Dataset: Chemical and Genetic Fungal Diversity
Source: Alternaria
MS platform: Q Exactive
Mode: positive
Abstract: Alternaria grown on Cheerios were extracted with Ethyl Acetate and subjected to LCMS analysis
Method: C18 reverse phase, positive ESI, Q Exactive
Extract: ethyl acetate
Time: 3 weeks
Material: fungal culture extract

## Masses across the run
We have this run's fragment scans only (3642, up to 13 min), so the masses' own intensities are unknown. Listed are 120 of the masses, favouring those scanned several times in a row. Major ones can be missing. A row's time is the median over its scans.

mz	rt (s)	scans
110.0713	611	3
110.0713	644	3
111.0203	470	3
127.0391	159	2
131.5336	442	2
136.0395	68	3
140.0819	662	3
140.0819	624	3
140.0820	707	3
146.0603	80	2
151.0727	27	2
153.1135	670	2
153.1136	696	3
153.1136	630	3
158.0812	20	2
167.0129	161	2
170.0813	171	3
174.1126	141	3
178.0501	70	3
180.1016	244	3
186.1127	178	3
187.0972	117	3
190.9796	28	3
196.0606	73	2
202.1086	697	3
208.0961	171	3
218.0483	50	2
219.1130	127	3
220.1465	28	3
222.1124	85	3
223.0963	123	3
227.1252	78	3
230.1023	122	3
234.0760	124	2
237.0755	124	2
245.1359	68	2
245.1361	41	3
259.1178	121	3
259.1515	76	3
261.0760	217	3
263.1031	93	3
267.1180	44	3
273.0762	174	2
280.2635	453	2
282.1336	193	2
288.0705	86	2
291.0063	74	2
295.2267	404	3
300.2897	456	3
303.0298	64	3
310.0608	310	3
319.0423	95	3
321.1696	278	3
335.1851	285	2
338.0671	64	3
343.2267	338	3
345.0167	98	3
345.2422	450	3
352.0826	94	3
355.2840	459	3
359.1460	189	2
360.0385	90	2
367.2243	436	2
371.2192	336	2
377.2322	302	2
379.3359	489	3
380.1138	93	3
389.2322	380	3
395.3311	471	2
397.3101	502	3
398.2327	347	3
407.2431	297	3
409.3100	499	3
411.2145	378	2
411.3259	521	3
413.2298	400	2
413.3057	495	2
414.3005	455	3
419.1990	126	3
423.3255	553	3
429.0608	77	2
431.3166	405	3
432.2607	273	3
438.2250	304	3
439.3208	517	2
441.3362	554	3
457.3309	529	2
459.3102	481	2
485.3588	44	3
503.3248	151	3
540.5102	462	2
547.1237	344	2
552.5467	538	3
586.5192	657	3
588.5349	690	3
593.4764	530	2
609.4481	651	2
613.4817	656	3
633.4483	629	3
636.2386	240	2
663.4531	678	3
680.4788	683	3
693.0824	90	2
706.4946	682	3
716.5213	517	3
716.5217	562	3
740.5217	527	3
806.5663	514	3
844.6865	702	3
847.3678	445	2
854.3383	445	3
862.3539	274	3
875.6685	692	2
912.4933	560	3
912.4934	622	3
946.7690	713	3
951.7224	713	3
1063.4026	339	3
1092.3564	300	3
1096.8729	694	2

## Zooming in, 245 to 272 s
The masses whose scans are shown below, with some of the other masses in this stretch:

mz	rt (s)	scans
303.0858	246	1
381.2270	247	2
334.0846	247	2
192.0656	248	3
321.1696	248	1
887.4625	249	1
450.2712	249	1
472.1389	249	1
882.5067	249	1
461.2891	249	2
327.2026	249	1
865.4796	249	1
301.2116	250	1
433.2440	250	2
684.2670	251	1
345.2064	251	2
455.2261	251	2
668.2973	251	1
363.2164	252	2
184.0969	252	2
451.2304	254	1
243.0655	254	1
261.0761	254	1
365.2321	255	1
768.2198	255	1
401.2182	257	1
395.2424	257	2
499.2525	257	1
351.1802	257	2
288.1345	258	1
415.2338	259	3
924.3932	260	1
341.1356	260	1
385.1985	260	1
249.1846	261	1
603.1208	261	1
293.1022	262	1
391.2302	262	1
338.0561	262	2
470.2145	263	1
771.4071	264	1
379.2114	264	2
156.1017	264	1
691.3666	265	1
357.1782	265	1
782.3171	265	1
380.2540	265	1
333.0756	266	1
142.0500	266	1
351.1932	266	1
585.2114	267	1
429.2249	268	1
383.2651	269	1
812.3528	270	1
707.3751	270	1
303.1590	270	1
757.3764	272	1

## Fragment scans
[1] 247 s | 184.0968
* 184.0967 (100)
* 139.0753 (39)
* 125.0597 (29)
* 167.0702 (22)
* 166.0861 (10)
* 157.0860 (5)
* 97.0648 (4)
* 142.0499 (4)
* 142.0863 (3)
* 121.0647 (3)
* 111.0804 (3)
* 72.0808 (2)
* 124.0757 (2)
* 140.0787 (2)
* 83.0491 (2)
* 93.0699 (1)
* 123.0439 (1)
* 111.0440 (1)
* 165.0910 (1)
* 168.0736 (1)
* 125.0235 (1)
Likely formula C9H13NO3 ([M+H]+, ion C9H14NO3+).
Structure candidates for C9H13NO3 [M+H]+, most likely first:
- 3-Aipta, CC(=O)C1=C(O)C(C(C)C)NC1=O (0.15)
- something else (0.85)

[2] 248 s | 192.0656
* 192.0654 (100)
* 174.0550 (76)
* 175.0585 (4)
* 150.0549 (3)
Composition C10H10NO3+; not identified further.

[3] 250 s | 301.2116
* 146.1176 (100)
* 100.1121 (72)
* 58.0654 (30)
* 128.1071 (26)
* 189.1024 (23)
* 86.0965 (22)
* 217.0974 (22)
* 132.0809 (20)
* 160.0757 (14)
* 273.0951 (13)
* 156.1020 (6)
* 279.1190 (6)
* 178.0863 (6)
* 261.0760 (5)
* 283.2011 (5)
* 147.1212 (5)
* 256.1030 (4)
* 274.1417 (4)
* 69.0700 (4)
Likely formula C15H28N2O4 ([M+H]+, ion C15H29N2O4+). Likely class: Carboxylic acids and derivatives.

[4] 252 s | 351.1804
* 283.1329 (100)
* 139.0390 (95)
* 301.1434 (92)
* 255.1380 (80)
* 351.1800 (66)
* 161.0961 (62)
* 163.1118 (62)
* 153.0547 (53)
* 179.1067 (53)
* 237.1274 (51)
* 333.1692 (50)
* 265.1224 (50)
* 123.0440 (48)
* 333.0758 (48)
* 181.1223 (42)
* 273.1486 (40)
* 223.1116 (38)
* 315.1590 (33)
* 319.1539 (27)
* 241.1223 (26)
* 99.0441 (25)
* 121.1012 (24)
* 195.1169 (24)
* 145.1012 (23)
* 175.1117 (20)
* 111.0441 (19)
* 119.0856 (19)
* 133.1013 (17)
Likely formula C19H26O6 ([M+H]+, ion C19H27O6+).
Structure candidates for C19H26O6 [M+H]+, most likely first:
- COC(=O)C(C)=CCCC(C)=CCC1(CC(=O)O)CC(=O)CCC1=O (0.07)
- C=C(CCC(=O)O)C1CCC2(C)OC3=C(CC12)C(=O)C(OC)CC3O (in silico) (0.03)
- something else (0.90)

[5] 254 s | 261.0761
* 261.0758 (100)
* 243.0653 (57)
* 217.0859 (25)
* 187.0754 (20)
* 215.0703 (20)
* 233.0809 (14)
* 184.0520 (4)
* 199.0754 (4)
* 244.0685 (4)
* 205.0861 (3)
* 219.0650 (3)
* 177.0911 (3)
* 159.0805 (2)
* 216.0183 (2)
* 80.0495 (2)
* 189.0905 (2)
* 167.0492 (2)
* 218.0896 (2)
Likely formula C14H12O5 ([M+H]+, ion C14H13O5+).
Structure candidates, most likely first:
- 1-deoxyrubralactone, COc1cc(O)c2c(=O)oc3c(c2c1)C(C)CC3=O as [M+H]+ (0.19)
- Alternarienonic acid, COc1cc(O)c(C(=O)O)c(C2=C(C)CC(O)C2=O)c1 as [M+H-H2O]+ (0.07)
- something else (0.74)

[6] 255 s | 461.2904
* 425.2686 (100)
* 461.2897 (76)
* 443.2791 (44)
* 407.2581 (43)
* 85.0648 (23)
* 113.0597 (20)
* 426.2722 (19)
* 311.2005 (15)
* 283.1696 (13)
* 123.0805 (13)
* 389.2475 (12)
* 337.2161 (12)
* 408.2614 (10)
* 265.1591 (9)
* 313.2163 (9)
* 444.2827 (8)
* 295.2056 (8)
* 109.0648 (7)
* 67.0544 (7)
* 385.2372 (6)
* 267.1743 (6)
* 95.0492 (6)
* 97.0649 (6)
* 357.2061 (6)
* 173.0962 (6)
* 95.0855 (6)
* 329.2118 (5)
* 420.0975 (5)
Composition C27H41O6+; not identified further. Likely class: Steroids and steroid derivatives.

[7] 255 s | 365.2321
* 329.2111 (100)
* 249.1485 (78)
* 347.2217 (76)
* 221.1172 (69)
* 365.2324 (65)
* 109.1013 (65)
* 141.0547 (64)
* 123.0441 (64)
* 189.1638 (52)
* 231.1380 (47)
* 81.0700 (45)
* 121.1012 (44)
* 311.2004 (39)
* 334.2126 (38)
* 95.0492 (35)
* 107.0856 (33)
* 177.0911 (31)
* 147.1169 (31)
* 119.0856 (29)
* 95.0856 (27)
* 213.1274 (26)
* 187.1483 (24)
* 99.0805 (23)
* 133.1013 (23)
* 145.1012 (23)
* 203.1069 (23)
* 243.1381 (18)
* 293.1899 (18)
Composition C21H33O5+; not identified further. Likely class: Prenol lipids.

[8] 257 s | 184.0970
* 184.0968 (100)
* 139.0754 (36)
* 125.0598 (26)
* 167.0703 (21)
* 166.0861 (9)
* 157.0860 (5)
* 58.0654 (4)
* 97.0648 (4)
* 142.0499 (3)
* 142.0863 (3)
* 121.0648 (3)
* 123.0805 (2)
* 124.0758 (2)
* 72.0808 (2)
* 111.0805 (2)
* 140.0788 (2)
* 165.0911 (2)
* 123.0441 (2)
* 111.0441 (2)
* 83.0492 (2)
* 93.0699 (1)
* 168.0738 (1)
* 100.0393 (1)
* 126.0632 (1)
Likely formula C9H13NO3 ([M+H]+, ion C9H14NO3+).
Structure candidates for C9H13NO3 [M+H]+, most likely first:
- 3-Aipta, CC(=O)C1=C(O)C(C(C)C)NC1=O (0.15)
- something else (0.85)

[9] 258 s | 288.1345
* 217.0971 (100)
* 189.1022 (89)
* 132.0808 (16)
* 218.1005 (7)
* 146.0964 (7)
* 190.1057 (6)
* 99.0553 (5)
Ion formula probably C15H18N3O3+.

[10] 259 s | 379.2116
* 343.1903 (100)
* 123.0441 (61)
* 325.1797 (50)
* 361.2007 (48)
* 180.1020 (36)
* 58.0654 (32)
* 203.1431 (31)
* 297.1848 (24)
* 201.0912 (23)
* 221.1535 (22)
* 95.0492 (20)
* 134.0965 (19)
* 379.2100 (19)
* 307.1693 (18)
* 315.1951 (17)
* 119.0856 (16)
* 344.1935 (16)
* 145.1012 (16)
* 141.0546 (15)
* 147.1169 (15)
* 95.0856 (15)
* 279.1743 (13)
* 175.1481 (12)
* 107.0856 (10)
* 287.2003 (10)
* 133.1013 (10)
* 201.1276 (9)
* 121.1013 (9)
Likely formula C21H30O6 ([M+H]+, ion C21H31O6+).

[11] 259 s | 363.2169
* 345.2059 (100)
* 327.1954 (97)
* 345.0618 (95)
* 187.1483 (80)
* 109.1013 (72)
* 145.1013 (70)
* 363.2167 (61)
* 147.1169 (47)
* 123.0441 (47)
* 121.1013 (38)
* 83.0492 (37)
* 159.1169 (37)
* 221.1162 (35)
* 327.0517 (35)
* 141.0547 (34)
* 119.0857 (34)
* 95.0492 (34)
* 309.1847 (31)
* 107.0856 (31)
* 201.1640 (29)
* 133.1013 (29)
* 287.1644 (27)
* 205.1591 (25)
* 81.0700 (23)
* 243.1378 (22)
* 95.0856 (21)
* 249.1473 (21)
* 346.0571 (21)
Composition C21H31O5+; not identified further.

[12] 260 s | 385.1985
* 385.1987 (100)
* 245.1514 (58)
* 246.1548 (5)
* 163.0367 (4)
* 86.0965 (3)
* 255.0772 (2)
Composition C21H30NaO5+; not identified further.
Structure candidates for C21H30O5 [M+Na]+, most likely first:
- Talarolutin A, CC1CC(=O)C2=C(O1)OC1(C)CCC3C(C)(C)C(O)CC(=O)C3(C)C1C2 (0.06)
- CC1CC(=O)C2=C(O1)OC1(C)CCC3(O)C(C)(C)CCC(=O)C3(C)C1C2 (0.04)
- something else (0.90)

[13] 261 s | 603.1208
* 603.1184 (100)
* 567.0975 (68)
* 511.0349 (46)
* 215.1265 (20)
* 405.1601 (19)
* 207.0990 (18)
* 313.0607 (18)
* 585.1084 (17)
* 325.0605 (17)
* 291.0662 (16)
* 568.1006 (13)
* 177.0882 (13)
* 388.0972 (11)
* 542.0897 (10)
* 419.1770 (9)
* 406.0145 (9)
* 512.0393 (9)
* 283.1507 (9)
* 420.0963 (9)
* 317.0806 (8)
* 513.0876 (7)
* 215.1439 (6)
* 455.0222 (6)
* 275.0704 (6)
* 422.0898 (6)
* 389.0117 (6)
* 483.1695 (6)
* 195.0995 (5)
Level 4: C27H19FN8O6S | [M+H]+.

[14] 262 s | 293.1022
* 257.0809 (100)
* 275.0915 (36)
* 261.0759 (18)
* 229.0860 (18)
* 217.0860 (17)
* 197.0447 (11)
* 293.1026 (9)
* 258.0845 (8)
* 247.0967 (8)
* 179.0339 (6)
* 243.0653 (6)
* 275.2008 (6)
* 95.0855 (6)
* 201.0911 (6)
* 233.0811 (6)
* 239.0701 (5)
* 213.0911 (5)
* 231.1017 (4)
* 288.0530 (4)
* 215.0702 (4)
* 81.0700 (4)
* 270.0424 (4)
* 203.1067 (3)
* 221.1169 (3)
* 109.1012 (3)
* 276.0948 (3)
Level 3: C15H16O6 | [M+H]+ | Altenuene or isomer | COc1cc(O)c2c(c1)C1=CC(O)C(O)CC1(C)OC2=O. Class: Organoheterocyclic compounds / Benzopyrans.

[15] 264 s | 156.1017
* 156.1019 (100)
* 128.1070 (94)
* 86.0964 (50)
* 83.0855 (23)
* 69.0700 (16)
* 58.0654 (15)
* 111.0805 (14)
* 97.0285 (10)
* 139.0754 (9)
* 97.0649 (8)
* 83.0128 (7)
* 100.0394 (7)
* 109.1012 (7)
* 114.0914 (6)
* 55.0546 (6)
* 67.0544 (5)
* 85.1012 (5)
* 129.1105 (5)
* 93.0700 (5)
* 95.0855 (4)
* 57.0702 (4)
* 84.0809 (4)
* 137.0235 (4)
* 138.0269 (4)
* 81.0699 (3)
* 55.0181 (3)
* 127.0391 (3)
Composition C8H14NO2+; not identified further.

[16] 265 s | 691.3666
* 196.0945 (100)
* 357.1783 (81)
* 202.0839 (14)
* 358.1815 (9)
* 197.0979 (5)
Ion formula probably C36H52N4NaO8+. Likely class: Carboxylic acids and derivatives.

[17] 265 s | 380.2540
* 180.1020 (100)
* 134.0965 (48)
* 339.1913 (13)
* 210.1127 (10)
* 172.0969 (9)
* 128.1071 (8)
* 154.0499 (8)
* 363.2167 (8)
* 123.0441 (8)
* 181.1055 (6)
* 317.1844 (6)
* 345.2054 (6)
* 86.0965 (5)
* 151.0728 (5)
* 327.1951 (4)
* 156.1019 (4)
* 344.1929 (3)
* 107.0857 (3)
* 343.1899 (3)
Ion formula probably C20H34N3O4+.

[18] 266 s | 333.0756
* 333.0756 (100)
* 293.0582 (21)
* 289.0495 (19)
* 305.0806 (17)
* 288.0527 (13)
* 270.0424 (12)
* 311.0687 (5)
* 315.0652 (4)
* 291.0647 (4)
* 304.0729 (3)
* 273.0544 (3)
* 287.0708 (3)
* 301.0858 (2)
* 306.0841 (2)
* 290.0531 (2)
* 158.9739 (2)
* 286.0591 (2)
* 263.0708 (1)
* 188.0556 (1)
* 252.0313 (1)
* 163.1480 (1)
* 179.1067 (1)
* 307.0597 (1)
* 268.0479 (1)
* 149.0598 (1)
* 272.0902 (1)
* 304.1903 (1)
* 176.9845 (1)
Composition C20H13O5+; not identified further. A better scan would help confirm this.
Structure candidates for C20H12O5 [M+H]+, most likely first:
- 1,4,9-trihydroxy-1,2-dihydroperylene-3,10-dione, O=c1ccc2c3c(c4ccc(O)c5c(=O)ccc2c45)C(O)CC(O)=c13 (0.15)
- something else (0.85)

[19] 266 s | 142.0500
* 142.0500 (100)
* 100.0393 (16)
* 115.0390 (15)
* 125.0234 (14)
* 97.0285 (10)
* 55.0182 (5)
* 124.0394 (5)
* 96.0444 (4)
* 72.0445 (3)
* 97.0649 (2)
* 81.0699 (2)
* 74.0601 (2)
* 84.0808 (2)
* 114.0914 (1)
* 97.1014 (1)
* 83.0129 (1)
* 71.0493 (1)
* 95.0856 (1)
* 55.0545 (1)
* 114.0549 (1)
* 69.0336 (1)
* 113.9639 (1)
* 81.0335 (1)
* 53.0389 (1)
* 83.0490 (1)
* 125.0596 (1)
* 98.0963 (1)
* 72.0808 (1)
Composition C6H8NO3+; not identified further.

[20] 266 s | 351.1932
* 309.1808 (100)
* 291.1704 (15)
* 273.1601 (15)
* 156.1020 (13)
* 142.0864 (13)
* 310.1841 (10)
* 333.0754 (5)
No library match. No formula scored well. By mass alone: 156.1020 C8H14NO2+, 142.0864 C7H12NO2+.

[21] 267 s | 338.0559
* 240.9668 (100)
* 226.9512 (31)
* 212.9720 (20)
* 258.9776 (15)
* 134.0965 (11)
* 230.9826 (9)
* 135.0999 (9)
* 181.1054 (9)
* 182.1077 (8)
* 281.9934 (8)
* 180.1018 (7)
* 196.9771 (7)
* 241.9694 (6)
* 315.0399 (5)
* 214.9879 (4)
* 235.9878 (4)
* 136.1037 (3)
Likely inorganic or metal-containing ion.

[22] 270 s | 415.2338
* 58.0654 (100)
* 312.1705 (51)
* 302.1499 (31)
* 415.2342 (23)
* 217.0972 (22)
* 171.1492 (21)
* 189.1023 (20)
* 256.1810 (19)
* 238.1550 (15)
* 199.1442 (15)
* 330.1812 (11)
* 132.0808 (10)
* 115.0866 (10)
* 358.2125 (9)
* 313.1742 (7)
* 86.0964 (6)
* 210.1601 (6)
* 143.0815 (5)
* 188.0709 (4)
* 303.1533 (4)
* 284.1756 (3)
Neutral formula C22H30N4O4 ([M+H]+); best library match Tentoxin, SMILES CC(C)CC1NC(=O)C(C)N(C)C(=O)CNC(=O)C(=Cc2ccccc2)N(C)C1=O. A positional isomer or stereoisomer could give the same spectrum. Belongs to Carboxylic acids and derivatives.

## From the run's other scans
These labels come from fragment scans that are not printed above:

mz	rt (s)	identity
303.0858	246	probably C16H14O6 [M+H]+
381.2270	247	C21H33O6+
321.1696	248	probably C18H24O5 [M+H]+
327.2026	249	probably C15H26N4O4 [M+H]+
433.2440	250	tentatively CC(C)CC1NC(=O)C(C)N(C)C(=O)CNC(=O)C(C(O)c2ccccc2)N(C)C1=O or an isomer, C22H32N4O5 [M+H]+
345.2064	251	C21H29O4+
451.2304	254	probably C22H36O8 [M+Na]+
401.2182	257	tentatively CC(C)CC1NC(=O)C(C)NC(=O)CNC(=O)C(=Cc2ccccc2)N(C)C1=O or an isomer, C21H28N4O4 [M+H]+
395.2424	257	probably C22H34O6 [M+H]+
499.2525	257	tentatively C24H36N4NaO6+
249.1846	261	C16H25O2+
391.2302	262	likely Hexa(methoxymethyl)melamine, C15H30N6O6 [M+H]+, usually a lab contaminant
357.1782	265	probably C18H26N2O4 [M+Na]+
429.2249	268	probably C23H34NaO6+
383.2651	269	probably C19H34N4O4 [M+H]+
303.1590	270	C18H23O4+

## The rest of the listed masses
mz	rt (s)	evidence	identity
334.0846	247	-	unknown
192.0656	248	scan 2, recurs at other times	C10H10NO3+ (perhaps background, or a peak's tail)
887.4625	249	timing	probably [2M+Na]+ of the molecule that gives 433.2440 (C22H32N4O5)
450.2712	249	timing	probably [M+NH4]+ of the molecule that gives 433.2440 (C22H32N4O5)
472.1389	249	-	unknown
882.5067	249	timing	probably [2M+NH4]+ of the molecule that gives 433.2440 (C22H32N4O5)
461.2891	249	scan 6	C27H41O6+
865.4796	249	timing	probably [2M+H]+ of the molecule that gives 433.2440 (C22H32N4O5)
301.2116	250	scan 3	probably C15H28N2O4 [M+H]+
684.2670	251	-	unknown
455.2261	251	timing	probably [M+Na]+ of the molecule that gives 433.2440 (C22H32N4O5)
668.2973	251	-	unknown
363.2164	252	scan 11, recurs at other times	C21H31O5+ (perhaps background, or a peak's tail)
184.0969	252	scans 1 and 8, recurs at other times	probably C9H13NO3 [M+H]+ (perhaps background, or a peak's tail)
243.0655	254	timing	probably [M+H-H2O]+ of the molecule that gives 261.0761 (C14H12O5)
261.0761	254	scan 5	probably C14H12O5 [M+H]+
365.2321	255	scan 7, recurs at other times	C21H33O5+ (perhaps background, or a peak's tail)
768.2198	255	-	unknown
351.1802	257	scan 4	probably C19H26O6 [M+H]+
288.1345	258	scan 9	tentatively C15H18N3O3+
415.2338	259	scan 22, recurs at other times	putatively Tentoxin or an isomer, C22H30N4O4 [M+H]+ (perhaps background, or a peak's tail)
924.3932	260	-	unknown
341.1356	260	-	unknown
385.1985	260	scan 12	C21H30NaO5+
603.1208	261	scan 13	probably C27H19FN8O6S [M+H]+
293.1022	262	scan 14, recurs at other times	tentatively Altenuene or an isomer, C15H16O6 [M+H]+ (perhaps background, or a peak's tail)
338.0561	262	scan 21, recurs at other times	probably an inorganic or metal-containing ion (perhaps background, or a peak's tail)
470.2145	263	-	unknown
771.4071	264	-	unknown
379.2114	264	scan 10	probably C21H30O6 [M+H]+
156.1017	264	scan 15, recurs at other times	C8H14NO2+ (perhaps background, or a peak's tail)
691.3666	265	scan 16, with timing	probably [2M+Na]+ of the molecule that gives 357.1782 (C18H26N2O4)
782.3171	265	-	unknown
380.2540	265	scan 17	tentatively C20H34N3O4+
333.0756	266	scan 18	probably C20H13O5+
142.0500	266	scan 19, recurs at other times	C6H8NO3+ (perhaps background, or a peak's tail)
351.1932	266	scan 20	unknown
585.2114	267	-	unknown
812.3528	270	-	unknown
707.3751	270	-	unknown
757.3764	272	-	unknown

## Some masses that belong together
- At 250 s, 6 masses probably come from one molecule, tentatively CC(C)CC1NC(=O)C(C)N(C)C(=O)CNC(=O)C(C(O)c2ccccc2)N(C)C1=O or an isomer (C22H32N4O5): 433.2440 [M+H]+, 455.2261 [M+Na]+, 450.2712 [M+NH4]+, 865.4796 [2M+H]+, 887.4625 [2M+Na]+ and 882.5067 [2M+NH4]+.
- At 254 s, 2 masses probably come from one molecule, C14H12O5: 261.0761 [M+H]+ and 243.0655 [M+H-H2O]+.
- At 265 s, 2 masses probably come from one molecule, C18H26N2O4: 357.1782 [M+Na]+ and 691.3666 [2M+Na]+.